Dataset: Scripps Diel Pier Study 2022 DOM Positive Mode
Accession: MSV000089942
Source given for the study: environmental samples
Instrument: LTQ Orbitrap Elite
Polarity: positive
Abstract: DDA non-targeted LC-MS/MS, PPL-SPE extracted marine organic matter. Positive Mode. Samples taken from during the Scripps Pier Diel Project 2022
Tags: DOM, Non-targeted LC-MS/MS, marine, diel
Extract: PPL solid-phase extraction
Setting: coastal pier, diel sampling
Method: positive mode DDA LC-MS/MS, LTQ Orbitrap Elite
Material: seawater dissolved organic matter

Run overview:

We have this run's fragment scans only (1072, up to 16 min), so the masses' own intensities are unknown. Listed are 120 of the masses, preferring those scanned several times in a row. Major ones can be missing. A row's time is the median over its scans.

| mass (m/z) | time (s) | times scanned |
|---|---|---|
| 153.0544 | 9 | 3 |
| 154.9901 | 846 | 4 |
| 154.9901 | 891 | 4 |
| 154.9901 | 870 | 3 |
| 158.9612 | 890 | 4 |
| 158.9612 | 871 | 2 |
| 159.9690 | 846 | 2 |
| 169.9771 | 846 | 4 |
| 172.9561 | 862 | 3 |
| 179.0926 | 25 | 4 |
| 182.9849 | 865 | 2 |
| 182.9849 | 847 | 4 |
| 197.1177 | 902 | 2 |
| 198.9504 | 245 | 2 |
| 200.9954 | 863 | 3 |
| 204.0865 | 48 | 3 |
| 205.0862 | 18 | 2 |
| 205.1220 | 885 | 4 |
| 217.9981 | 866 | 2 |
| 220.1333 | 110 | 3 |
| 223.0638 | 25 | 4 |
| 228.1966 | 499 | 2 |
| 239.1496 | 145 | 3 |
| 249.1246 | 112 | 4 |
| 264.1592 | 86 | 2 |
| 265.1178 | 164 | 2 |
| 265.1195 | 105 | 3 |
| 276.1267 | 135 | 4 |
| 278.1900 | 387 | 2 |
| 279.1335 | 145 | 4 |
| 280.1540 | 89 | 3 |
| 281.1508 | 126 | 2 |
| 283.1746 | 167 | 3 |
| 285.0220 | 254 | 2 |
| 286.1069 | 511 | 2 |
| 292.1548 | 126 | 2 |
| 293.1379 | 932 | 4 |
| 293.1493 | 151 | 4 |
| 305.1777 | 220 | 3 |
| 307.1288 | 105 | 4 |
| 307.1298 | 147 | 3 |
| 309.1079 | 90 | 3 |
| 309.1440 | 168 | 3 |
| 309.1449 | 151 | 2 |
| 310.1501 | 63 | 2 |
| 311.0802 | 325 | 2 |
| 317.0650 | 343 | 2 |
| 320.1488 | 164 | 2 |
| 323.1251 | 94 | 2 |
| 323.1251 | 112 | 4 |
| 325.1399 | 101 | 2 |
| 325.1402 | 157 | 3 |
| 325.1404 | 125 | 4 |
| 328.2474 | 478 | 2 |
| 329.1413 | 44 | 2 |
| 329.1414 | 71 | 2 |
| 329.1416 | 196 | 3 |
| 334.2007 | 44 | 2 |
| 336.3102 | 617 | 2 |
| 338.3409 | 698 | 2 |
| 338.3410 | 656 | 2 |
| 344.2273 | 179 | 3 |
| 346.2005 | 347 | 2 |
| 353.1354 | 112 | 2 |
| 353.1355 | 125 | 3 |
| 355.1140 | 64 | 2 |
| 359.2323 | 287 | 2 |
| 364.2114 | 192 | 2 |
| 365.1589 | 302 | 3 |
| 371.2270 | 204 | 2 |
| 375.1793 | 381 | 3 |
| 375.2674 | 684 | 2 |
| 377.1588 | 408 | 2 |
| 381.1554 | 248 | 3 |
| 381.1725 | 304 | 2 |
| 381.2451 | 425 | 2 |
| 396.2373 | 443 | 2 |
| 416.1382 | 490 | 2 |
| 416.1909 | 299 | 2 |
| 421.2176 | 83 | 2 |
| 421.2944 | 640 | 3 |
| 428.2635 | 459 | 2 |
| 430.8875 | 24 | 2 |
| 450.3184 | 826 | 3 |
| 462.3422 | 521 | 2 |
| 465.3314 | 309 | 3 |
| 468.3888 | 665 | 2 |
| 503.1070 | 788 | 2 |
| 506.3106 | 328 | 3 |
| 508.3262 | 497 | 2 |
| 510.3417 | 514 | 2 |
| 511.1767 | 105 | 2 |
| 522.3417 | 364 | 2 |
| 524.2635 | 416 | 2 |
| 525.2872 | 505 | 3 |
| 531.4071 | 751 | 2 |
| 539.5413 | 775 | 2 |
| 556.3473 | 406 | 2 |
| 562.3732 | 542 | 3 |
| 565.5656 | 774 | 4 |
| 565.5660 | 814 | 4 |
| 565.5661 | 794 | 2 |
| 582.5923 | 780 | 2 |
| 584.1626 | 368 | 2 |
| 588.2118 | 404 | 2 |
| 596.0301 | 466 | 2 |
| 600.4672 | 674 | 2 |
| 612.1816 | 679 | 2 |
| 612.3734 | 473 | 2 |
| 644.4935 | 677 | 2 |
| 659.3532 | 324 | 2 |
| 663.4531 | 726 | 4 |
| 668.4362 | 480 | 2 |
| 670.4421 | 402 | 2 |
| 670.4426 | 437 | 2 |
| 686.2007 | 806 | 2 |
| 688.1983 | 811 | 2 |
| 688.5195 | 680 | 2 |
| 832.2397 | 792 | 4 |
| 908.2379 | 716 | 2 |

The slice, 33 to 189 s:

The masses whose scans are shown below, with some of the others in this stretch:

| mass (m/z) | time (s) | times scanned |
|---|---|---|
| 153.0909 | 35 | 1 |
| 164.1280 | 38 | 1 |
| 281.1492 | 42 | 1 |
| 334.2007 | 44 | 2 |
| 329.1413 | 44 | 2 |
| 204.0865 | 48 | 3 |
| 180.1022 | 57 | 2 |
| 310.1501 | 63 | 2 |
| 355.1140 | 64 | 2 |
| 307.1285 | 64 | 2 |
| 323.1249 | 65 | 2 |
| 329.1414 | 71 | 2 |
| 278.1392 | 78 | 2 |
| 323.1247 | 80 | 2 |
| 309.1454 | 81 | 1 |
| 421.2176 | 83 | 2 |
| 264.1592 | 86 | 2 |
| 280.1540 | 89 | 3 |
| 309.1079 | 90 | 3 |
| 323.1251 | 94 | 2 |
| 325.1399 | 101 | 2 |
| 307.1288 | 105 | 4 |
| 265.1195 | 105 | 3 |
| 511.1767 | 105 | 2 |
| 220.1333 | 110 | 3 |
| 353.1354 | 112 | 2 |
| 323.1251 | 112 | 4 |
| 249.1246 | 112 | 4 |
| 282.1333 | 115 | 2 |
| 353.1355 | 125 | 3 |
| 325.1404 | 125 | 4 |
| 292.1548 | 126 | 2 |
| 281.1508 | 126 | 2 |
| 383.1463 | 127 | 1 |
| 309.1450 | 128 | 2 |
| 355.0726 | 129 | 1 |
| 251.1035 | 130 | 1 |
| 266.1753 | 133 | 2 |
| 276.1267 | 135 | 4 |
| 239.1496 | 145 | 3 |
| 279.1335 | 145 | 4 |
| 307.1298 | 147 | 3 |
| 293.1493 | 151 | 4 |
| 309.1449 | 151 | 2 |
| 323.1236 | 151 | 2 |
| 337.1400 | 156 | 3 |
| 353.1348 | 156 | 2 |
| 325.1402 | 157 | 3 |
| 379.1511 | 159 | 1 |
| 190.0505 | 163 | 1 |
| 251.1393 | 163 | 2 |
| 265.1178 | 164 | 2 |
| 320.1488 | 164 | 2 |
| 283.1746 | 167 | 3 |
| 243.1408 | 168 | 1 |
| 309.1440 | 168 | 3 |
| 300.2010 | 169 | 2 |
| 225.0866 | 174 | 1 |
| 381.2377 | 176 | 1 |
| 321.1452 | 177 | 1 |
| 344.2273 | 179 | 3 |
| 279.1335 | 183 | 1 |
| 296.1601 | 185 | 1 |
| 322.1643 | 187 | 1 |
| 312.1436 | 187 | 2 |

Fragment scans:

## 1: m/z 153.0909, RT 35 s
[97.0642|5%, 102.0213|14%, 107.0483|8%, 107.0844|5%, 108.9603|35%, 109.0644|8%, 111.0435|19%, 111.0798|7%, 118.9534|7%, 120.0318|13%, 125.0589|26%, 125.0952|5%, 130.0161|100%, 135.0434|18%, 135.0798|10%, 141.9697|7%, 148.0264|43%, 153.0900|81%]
Ion formula C9H13O2+; adduct and structure open.

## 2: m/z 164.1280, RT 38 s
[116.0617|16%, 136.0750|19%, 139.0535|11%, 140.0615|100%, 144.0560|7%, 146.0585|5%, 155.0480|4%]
Ion formula probably C7H18NO3+.

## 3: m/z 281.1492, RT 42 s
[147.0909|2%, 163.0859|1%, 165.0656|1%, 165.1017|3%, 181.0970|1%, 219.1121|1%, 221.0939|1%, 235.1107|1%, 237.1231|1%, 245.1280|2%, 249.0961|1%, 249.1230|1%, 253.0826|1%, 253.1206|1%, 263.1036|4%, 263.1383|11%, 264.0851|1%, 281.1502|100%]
Neutral losses: H2O to 263.1383, CH4O to 249.1230, 2 H2O to 245.1280. By mass alone: 165.1017 C9H13N2O+, 147.0909 C9H11N2+.

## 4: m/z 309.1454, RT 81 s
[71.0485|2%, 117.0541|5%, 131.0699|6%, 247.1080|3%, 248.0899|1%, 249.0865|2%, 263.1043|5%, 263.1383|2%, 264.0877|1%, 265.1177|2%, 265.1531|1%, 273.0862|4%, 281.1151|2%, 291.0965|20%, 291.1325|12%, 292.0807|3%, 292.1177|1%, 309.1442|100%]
By mass alone: 131.0699 C6H11O3+, 117.0541 C5H9O3+.

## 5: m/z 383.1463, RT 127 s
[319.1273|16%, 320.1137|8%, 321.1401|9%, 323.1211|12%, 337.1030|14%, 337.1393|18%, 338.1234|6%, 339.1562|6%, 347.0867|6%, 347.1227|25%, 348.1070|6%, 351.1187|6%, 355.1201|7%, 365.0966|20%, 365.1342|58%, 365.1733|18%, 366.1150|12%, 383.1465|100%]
Neutral losses: H2O to 365.1342, CH3NO to 338.1234, CH2O2 to 337.1393, C2H6O to 337.1030.

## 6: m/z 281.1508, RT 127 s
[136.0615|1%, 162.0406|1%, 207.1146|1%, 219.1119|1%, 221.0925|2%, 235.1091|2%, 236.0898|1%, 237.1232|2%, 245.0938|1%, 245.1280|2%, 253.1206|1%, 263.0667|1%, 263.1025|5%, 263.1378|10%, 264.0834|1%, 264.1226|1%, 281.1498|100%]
Neutral losses: 2 H2O to 245.1280, C2H6O to 235.1091.

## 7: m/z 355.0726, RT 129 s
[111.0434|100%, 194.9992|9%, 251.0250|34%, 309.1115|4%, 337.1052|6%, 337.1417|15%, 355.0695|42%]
By mass alone: 111.0434 C6H7O2+. Candidate ion formulas, none certain: C19H16O5P+, score 0.59; C20H16ClO4+, score 0.28.

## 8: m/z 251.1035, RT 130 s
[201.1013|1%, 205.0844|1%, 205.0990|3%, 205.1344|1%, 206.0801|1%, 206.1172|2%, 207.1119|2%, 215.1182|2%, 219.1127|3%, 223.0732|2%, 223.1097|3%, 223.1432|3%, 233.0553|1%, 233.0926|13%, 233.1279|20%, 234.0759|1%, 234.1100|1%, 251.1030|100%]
Ion formula C12H15N2O4+; adduct and structure open.

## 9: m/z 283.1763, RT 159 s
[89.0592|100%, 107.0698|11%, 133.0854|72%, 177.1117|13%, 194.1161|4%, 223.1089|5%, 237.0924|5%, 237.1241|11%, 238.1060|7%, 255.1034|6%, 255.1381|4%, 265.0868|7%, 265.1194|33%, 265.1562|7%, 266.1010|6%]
By mass alone: 133.0854 C6H13O3+, 107.0698 C4H11O3+, 89.0592 C4H9O2+.

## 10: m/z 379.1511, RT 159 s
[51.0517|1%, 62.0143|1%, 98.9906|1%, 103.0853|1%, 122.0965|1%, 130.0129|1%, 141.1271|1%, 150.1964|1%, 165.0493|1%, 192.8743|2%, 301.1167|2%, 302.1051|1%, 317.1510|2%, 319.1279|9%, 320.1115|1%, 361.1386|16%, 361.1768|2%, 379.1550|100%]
Neutral losses: H2O to 361.1386. By mass alone: 141.1271 C9H17O+, 122.0965 C8H12N+. Candidate ion formulas, none certain: C18H23N2O7+, score 0.19.

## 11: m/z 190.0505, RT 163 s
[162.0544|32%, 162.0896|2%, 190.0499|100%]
Tentatively Kynurenic acid, O=C(O)c1cc(=O)c2ccccc2[nH]1 (C10H7NO3, [M+H]+).
Fragment ions: m/z 162.0544 C9H8NO2+ loss of CO; m/z 190.0499 C10H8NO3+ (precursor)
Structure candidates for C10H7NO3 [M+H]+, most likely first: 0.61 Kynurenic acid, O=C(O)c1cc(=O)c2ccccc2[nH]1; 0.05 8-hydroxy-2-quinolinecarboxylic acid, O=C(O)c1ccc2cccc(O)c2n1; 0.34 other

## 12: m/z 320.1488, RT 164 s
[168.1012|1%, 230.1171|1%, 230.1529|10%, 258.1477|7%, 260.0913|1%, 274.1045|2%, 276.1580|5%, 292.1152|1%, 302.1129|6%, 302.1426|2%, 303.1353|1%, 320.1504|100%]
Neutral losses: CO2 to 276.1580. Candidate ion formulas, none certain: C17H22NO5+, score 0.88. The first would be C17H21NO5 as [M+H]+. Assuming C17H22NO5+: assigned product ions: 276.1580 C16H22NO3+, 260.0913 C14H14NO4+, 258.1477 C16H20NO2+, 230.1529 C15H20NO+, 230.1171 C14H16NO2+, 168.1012 C9H14NO2+.

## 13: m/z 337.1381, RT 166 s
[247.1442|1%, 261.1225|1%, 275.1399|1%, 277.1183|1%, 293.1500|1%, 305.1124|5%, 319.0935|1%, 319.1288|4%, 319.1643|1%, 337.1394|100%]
Ion formula probably C16H21N2O6+. A better scan would help confirm this.
Fragment ions: m/z 261.1225 C14H17N2O3+ loss of C2H4O3; m/z 277.1183 C14H17N2O4+ loss of C2H4O2; m/z 305.1124 C15H17N2O5+ loss of CH4O; m/z 319.1288 C16H19N2O5+ loss of H2O; m/z 337.1394 C16H21N2O6+ (precursor)

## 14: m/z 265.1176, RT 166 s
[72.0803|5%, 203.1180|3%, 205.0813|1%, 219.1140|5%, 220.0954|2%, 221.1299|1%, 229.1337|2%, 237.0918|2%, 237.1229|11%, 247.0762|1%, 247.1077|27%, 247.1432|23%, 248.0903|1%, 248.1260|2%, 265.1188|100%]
Neutral losses: CO to 237.1229. By mass alone: 72.0803 C4H10N+.

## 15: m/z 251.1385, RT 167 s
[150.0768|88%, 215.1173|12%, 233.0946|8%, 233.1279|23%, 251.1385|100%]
Ion formula probably C13H19N2O3+.

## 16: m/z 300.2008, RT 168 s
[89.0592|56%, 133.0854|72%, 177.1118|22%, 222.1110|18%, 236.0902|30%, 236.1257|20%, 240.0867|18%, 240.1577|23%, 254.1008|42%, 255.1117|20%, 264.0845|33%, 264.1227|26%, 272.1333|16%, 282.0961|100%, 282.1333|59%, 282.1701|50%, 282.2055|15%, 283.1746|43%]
Ion formula probably C12H30NO7+.

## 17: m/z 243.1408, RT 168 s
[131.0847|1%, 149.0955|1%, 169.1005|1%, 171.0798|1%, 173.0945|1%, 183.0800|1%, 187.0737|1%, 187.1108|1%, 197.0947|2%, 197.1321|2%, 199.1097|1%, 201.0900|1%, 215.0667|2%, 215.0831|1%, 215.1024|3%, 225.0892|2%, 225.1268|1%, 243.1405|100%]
Not annotated.

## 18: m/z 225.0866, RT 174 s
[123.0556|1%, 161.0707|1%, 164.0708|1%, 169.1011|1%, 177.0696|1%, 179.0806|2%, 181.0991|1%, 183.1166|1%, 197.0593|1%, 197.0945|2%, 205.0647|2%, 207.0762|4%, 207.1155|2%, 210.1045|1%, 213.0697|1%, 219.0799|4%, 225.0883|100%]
Neutral losses: H2O to 207.0762, CH2O2 to 179.0806, CH2O2 + H2O to 161.0707. By mass alone: 169.1011 C13H13+.

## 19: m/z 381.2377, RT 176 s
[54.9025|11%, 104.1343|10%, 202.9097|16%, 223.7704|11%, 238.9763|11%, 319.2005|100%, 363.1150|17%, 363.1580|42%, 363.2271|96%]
Ion formula probably C20H33N2O5+.
Fragment ions: m/z 319.2005 C18H27N2O3+ loss of C2H6O2; m/z 363.2271 C20H31N2O4+ loss of H2O

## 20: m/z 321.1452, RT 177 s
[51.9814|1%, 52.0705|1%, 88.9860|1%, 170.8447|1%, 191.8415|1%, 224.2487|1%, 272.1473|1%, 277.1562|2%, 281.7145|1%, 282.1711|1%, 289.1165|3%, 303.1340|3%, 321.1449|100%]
Ion formula probably C16H21N2O5+. A better scan would help confirm this.

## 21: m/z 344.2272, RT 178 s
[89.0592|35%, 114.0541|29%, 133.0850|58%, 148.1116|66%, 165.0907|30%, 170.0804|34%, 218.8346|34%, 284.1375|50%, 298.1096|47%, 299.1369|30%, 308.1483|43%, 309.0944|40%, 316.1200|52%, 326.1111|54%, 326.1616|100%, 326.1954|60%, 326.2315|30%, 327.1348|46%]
Ion formula probably C14H34NO8+.

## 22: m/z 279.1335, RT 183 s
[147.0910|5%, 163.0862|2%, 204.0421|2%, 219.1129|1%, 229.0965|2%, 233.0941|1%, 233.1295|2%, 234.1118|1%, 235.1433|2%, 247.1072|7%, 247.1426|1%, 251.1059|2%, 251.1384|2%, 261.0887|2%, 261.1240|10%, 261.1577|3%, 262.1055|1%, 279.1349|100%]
Neutral losses: CO to 251.1384, CH4O to 247.1072, CO2 to 235.1433, C5H8O4 to 147.0910. By mass alone: 147.0910 C9H11N2+.

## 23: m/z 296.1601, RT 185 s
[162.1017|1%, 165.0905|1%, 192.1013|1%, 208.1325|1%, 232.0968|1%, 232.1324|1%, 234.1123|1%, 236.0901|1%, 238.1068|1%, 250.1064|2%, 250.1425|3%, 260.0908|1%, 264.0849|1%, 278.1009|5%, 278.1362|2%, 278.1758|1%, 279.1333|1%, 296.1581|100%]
Ion formula probably C14H22N3O4+. A better scan would help confirm this.

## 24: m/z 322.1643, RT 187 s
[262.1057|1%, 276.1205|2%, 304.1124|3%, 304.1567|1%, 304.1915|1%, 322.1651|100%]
Ion formula probably C17H24NO5+.

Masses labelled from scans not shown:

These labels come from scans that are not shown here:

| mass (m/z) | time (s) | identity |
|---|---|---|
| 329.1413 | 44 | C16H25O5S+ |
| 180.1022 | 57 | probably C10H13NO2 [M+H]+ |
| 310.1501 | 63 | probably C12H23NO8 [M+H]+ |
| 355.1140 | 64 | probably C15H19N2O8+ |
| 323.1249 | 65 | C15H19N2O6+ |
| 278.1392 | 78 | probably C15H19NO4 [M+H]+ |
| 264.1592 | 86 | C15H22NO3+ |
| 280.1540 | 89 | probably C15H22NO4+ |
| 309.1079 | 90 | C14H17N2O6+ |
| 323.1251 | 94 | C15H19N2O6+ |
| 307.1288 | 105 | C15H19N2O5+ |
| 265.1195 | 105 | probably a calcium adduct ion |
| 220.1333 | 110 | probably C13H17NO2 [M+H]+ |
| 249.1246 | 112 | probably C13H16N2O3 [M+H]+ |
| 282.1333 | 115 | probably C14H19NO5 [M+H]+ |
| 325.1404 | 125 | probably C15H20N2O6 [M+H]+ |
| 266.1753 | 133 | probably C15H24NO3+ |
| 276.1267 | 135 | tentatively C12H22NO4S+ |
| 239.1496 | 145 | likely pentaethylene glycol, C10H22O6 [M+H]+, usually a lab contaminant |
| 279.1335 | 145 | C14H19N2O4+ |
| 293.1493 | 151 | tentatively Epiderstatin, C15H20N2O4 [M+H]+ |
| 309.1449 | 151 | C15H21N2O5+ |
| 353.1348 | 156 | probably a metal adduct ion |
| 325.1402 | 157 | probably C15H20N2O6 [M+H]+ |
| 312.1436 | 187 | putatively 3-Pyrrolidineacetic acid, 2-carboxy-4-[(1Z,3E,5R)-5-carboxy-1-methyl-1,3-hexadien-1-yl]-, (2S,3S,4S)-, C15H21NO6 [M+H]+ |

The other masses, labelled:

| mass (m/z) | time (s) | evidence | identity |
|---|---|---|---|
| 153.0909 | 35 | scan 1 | probably C9H13O2+ |
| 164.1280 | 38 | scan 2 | tentatively C7H18NO3+ |
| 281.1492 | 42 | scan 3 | unknown |
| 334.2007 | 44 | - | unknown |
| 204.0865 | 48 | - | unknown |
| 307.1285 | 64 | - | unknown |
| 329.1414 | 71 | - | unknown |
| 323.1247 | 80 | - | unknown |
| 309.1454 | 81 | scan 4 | unknown |
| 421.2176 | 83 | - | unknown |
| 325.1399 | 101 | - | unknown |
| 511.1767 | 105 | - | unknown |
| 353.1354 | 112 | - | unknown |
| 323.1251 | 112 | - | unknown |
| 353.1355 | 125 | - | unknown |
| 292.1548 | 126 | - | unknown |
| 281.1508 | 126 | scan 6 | unknown |
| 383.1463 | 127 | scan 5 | unknown |
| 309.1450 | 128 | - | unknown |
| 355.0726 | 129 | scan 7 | unknown |
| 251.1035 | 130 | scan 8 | probably C12H15N2O4+ |
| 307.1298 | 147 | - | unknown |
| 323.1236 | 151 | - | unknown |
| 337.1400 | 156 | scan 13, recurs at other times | tentatively C16H21N2O6+ (perhaps background, or a peak's tail) |
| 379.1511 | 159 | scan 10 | unknown |
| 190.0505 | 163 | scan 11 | tentatively Kynurenic acid, C10H7NO3 [M+H]+ |
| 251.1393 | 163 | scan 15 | tentatively C13H19N2O3+ |
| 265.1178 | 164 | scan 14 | unknown |
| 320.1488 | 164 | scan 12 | unknown |
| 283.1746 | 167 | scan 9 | unknown |
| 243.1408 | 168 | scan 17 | unknown |
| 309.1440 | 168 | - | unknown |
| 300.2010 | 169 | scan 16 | tentatively C12H30NO7+ |
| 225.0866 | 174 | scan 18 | unknown |
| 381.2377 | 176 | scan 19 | tentatively C20H33N2O5+ |
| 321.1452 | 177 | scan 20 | tentatively C16H21N2O5+ |
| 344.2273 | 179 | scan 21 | tentatively C14H34NO8+ |
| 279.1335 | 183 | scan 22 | unknown |
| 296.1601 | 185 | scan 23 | tentatively C14H22N3O4+ |
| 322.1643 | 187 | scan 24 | tentatively C17H24NO5+ |